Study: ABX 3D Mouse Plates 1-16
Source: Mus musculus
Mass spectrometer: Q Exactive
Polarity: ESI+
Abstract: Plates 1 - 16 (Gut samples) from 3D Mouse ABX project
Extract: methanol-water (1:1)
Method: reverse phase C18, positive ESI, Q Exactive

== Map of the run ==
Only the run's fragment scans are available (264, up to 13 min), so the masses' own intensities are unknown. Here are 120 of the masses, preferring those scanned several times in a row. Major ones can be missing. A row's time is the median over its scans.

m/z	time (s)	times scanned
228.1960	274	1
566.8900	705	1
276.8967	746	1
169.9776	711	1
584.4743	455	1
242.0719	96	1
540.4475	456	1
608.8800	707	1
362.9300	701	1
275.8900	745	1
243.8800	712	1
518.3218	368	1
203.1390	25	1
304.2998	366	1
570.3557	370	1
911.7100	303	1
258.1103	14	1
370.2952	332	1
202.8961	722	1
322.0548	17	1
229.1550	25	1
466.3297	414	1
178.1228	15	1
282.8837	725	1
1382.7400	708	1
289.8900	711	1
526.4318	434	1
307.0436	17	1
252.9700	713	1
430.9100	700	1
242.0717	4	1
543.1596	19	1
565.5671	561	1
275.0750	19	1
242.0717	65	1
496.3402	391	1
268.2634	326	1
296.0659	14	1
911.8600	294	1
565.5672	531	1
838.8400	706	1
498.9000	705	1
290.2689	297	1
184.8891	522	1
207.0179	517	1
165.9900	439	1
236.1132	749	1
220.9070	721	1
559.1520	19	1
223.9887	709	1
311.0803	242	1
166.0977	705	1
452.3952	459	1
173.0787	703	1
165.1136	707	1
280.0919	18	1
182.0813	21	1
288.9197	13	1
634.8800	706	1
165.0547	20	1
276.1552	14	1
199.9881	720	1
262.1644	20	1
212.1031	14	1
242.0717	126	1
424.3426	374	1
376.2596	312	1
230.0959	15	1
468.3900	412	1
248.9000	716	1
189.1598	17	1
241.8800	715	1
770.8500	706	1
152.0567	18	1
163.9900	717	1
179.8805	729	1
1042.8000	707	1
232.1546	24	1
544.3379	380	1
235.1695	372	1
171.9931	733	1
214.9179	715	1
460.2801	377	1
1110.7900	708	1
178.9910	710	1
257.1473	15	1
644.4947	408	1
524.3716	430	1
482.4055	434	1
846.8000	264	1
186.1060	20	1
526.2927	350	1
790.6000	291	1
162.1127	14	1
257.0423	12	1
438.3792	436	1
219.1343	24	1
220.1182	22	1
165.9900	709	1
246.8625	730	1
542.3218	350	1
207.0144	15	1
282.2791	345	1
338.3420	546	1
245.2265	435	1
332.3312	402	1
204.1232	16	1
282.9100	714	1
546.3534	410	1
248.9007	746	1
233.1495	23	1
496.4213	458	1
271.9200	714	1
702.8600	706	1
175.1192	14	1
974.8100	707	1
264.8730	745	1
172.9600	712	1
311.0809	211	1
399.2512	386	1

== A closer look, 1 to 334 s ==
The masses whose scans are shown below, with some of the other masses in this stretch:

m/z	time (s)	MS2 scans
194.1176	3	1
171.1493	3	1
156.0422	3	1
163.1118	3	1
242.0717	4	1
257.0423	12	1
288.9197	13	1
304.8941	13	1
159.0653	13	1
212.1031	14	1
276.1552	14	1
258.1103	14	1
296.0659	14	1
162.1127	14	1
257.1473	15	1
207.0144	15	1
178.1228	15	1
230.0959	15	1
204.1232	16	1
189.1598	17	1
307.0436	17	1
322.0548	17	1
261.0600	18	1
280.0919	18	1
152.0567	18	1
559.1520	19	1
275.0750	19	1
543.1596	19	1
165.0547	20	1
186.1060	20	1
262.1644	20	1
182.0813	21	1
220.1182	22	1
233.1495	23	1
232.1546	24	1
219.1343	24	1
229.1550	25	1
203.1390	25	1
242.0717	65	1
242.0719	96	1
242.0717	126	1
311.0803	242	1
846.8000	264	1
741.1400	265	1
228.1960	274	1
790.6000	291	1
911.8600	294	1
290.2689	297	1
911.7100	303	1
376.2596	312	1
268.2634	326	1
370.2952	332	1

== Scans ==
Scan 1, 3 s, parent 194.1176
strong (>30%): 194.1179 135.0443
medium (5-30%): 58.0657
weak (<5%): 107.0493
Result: [M]+ of C11H16NO2; best candidate, uncertain: (4-carboxyphenyl)methyl-trimethylazanium, C[N+](C)(C)Cc1ccc(C(=O)O)cc1.
Fragment ions: 58.0657 C3H8N+; 107.0493 C7H7O+ (C4H9NO lost); 135.0443 C8H7O2+ (C3H9N lost); 194.1179 C11H16NO2+ (precursor)
Possible structures for C11H16NO2 [M]+ (probability): (4-carboxyphenyl)methyl-trimethylazanium, C[N+](C)(C)Cc1ccc(C(=O)O)cc1 0.58; (3-carboxyphenyl)methyl-trimethylazanium, C[N+](C)(C)Cc1cccc(C(=O)O)c1 0.06; something else 0.36

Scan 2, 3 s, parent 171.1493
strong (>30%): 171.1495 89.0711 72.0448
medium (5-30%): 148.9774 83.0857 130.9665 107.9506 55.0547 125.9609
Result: Likely formula C9H18N2O ([M+H]+, ion C9H19N2O+).
Fragment ions: 55.0547 C4H7+; 72.0448 C3H6NO+ (C6H13N lost); 83.0857 C6H11+ (C3H8N2O lost); 89.0711 C3H9N2O+ (C6H10 lost); 171.1495 C9H19N2O+ (precursor)
Possible structures for C9H18N2O [M+H]+ (probability): 3-Cyclohexyl-1,1-dimethylurea, CN(C)C(=O)NC1CCCCC1 0.25; something else 0.75

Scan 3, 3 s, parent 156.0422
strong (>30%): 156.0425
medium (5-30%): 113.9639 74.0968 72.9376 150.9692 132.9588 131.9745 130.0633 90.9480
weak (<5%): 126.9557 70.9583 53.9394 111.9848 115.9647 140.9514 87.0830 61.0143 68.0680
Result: Likely inorganic or metal-containing ion. This scan alone may not settle the call.

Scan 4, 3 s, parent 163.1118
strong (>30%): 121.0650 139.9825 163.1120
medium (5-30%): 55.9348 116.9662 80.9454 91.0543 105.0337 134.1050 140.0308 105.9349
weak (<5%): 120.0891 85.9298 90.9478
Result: Likely formula C11H14O ([M+H]+, ion C11H15O+).
Fragment ions: 91.0543 C7H7+ (C4H8O lost); 105.0337 C7H5O+ (C4H10 lost); 121.0650 C8H9O+ (C3H6 lost); 163.1120 C11H15O+ (precursor)
Possible structures for C11H14O [M+H]+ (probability): 4'-Isopropylacetophenone, CC(=O)c1ccc(C(C)C)cc1 0.44; something else 0.56

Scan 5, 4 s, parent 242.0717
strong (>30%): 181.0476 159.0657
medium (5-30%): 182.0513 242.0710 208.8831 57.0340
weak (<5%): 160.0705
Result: Likely triacetin, CC(=O)OCC(COC(C)=O)OC(C)=O (C9H14O6, [M+Na]+). The selected precursor is its M+1 isotope peak.

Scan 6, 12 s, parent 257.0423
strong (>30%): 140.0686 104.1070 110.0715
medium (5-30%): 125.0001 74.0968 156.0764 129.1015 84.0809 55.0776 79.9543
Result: Best ion formula, uncertain: C7H14O8P+. Another ion of the same compound would help confirm this. Some main peaks are unassigned, so the spectrum may be mixed.

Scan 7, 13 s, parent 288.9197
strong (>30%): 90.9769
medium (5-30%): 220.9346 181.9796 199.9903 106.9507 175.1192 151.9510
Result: Likely inorganic or metal-containing ion.

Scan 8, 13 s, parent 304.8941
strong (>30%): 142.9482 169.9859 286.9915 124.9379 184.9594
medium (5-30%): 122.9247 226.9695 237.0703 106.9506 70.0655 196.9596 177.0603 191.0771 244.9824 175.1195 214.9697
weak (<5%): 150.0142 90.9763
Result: Likely inorganic or metal-containing ion.

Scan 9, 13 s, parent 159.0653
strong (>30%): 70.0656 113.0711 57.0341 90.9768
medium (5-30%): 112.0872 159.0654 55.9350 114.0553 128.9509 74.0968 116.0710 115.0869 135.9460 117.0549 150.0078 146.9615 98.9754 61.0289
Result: Low-mass fragments fit 117.0549 C5H9O3+, 114.0553 C5H8NO2+, 113.0711 C5H9N2O+, 61.0289 C2H5O2+, 57.0341 C3H5O+.

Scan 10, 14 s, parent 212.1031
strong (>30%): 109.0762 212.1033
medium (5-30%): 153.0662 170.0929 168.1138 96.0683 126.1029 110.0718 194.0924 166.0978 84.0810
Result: Likely N-Acetyl-3-methylhistidine, CC(=O)NC(Cc1cncn1C)C(=O)O (C9H13N3O3, [M+H]+).
Fragment ions: 84.0810 C5H10N+; 109.0762 C6H9N2+; 110.0718 C5H8N3+ histidine immonium; 126.1029 C6H12N3+ (C3H2O3 lost); 153.0662 C7H9N2O2+ (*C(Cc1cncn1C)C(=O)O); 166.0978 C8H12N3O+ (CH2O2 lost); 168.1138 C8H14N3O+ (CO2 lost); 170.0929 C7H12N3O2+ (C2H2O lost); 194.0924 C9H12N3O2+ (H2O lost); 212.1033 C9H14N3O3+ (precursor)
Possible structures for C9H13N3O3 [M+H]+ (probability): N-Acetyl-3-methylhistidine, CC(=O)NC(Cc1cncn1C)C(=O)O 0.71; N-Acetyl-1-methyl-histidine, CC(=O)NC(Cc1cn(C)cn1)C(=O)O 0.07; something else 0.22

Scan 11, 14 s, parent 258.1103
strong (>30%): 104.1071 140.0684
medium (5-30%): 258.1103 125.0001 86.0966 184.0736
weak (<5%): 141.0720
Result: Ion formula C8H21NO6P+; adduct and structure open.
Fragment ions: 86.0966 C5H12N+; 104.1071 C5H14NO+; 125.0001 C2H6O4P+; 184.0736 C5H15NO4P+ (C3H6O2 lost); 258.1103 C8H21NO6P+ (precursor)

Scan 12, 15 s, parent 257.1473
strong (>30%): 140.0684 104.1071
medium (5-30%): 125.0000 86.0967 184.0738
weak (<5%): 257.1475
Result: Ion formula C10H22N2NaO4+; adduct and structure open. Likely class: Carboxylic acids and derivatives.
Fragment ions: 86.0967 C5H12N+; 104.1071 C5H14NO+; 140.0684 C5H11NNaO2+; 257.1475 C10H22N2NaO4+ (precursor)

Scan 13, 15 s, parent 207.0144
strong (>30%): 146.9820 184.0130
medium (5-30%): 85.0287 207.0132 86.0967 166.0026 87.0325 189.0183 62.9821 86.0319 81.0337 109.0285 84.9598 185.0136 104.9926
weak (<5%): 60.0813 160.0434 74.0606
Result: Best ion formula, uncertain: C5H9KN2NaO3+. Another ion of the same compound would help confirm this.

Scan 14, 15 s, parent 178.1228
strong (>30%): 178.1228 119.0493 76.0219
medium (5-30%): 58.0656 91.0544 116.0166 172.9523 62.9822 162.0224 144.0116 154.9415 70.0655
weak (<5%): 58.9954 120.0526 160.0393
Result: Likely formula C11H15NO ([M+H]+, ion C11H16NO+).

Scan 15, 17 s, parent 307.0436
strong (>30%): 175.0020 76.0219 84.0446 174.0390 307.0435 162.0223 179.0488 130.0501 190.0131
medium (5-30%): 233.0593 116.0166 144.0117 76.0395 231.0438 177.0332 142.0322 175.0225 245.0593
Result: Mass differences fit C5H8O4 to 175.0020. Low-mass fragments fit 130.0501 C5H8NO3+, 84.0446 C4H6NO+, 76.0395 C2H6NO2+. Often a marker: 84.0446 (glutamate or glutamine fragment); isomers are possible.

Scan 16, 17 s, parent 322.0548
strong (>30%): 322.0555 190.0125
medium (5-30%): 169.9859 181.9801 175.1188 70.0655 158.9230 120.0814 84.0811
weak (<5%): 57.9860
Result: Best ion formula, uncertain: C10H13KN5O5+. Another ion of the same compound would help confirm this.
Fragment ions: 70.0655 C4H8N+; 84.0811 C5H10N+; 120.0814 C8H10N+; 190.0125 C5H5KN5O+; 322.0555 C10H13KN5O5+ (precursor)

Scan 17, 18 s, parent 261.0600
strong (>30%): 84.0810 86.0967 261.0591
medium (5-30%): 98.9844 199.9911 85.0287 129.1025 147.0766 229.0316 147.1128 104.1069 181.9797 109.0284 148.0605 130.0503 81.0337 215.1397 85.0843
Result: Mass differences fit C6H8O6 to 85.0287. Low-mass fragments fit 130.0503 C5H8NO3+, 109.0284 C6H5O2+, 85.0287 C4H5O2+, 81.0337 C5H5O+.

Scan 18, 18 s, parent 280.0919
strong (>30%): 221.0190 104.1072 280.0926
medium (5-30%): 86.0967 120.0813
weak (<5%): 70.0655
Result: Best structure, with high confidence: Glycero-3-phosphocholine, C[N+](C)(C)CCOP(=O)([O-])OCC(O)CO (C8H20NO6P, [M+Na]+).
Fragment ions: 70.0655 C4H8N+; 86.0967 C5H12N+; 104.1072 C5H14NO+ choline; 120.0813 C8H10N+; 221.0190 C5H11NaO6P+ (*CCOP(=O)([O-])OCC(O)CO); 280.0926 C8H20NNaO6P+ (precursor)
Possible structures for C8H20NO6P [M+Na]+ (probability): Glycero-3-phosphocholine, C[N+](C)(C)CCOP(=O)([O-])OCC(O)CO 0.98; something else 0.02

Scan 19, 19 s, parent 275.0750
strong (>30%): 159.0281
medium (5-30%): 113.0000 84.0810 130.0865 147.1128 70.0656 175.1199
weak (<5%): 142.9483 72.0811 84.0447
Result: Likely formula C10H12N4O4 ([M+Na]+, ion C10H12N4NaO4+).
Fragment ions: 70.0656 C4H8N+; 72.0811 C4H10N+; 84.0447 C4H6NO+; 84.0810 C5H10N+; 159.0281 C5H4N4NaO+
Possible structures for C10H12N4O4 [M+Na]+ (probability): Deoxyinosine, O=c1[nH]cnc2c1ncn2C1CC(O)C(CO)O1 0.26; something else 0.74

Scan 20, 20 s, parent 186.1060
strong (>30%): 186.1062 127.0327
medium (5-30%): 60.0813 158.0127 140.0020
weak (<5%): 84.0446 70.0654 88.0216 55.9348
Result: Ion formula C8H16N3S+; adduct and structure open.
Fragment ions: 60.0813 C3H10N+; 70.0654 C4H8N+; 88.0216 C3H6NS+ (C5H10N2 lost); 127.0327 C5H7N2S+ (C3H9N lost); 186.1062 C8H16N3S+ (precursor)
Possible structures for C8H16N3S [M]+ (probability): C[N+](C)(C)CCc1c[nH]c(=S)[nH]1 0.26; something else 0.74

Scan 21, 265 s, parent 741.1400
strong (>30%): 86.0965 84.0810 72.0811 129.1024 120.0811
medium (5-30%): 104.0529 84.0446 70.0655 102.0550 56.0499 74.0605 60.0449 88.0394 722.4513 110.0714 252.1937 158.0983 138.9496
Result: Formula C23H31F3N4O18S ([M+H]+), rings plus double bonds: 9. No structure assigned.
Fragment ions: 56.0499 C3H6N+; 60.0449 C2H6NO+; 70.0655 C4H8N+; 72.0811 C4H10N+; 74.0605 C3H8NO+; 84.0446 C4H6NO+; 84.0810 C5H10N+; 86.0965 C5H12N+; 88.0394 C3H6NO2+; 102.0550 C4H8NO2+; 104.0529 C4H10NS+; 110.0714 C5H8N3+; 120.0811 C8H10N+; 129.1024 C6H13N2O+; 138.9496 C2FO4S+; 158.0983 C8H13FNO+; 252.1937 C13H25F3N+

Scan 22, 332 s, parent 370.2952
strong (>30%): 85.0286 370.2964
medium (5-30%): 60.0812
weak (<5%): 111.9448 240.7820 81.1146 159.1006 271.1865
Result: Ion formula C21H40NO4+; adduct and structure open.
Fragment ions: 60.0812 C3H10N+; 85.0286 C4H5O2+; 370.2964 C21H40NO4+ (precursor)

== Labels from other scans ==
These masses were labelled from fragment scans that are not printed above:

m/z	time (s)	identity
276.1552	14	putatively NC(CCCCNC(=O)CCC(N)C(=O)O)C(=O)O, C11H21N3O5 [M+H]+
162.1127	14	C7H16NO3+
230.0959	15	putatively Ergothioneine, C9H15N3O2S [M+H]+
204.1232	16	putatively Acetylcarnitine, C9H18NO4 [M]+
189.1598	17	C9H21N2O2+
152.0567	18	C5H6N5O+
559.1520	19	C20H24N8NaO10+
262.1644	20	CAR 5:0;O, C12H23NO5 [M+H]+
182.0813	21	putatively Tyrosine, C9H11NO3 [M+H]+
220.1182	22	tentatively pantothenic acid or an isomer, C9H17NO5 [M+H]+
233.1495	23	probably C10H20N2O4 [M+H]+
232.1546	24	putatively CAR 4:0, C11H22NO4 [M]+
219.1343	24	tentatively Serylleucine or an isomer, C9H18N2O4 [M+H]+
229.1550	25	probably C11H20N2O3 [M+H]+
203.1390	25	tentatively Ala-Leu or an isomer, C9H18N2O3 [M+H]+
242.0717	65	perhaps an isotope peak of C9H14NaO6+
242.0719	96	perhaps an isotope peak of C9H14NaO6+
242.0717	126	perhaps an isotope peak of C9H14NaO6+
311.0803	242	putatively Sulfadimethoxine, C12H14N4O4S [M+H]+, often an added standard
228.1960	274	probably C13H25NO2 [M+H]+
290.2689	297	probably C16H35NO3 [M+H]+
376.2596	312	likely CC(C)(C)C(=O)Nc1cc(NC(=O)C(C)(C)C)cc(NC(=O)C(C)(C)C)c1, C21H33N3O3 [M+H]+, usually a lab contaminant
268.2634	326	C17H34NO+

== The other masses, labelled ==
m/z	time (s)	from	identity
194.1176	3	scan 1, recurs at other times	tentatively (4-carboxyphenyl)methyl-trimethylazanium, C11H16NO2 [M]+, usually a lab contaminant (perhaps background, or a peak's tail)
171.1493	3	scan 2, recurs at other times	probably C9H18N2O [M+H]+ (perhaps background, or a peak's tail)
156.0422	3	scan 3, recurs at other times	probably an inorganic or metal-containing ion (perhaps background, or a peak's tail)
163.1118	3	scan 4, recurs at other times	probably C11H14O [M+H]+ (perhaps background, or a peak's tail)
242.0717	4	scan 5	perhaps an isotope peak of C9H14NaO6+
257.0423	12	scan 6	tentatively C7H14O8P+ (the spectrum may be mixed)
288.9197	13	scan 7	probably an inorganic or metal-containing ion
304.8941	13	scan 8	probably an inorganic or metal-containing ion
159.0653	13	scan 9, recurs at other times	unknown (perhaps background, or a peak's tail)
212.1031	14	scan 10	likely N-Acetyl-3-methylhistidine, C9H13N3O3 [M+H]+
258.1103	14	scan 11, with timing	probably [M+H]+ of the molecule that gives 280.0919 (Glycero-3-phosphocholine)
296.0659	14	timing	probably [M+K]+ of the molecule that gives 280.0919 (Glycero-3-phosphocholine)
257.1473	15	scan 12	C10H22N2NaO4+
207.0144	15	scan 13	tentatively C5H9KN2NaO3+
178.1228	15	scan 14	probably C11H15NO [M+H]+
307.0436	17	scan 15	unknown
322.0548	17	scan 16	tentatively C10H13KN5O5+
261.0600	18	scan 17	unknown
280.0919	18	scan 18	Glycero-3-phosphocholine, C8H20NO6P [M+Na]+
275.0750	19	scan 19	probably C10H12N4O4 [M+Na]+
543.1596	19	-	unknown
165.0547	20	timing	probably [M+H-NH3]+ of the molecule that gives 182.0813 (putatively Tyrosine)
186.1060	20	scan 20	C8H16N3S+
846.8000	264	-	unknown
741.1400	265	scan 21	probably C23H31F3N4O18S [M+H]+
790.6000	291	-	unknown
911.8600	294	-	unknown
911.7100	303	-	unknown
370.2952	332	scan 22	C21H40NO4+

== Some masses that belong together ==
- At 18 s, 3 masses probably come from one molecule, Glycero-3-phosphocholine (C8H20NO6P): 280.0919 [M+Na]+, 258.1103 [M+H]+ and 296.0659 [M+K]+.
- At 21 s, 2 masses probably come from one molecule, putatively Tyrosine (C9H11NO3): 182.0813 [M+H]+ and 165.0547 [M+H-NH3]+.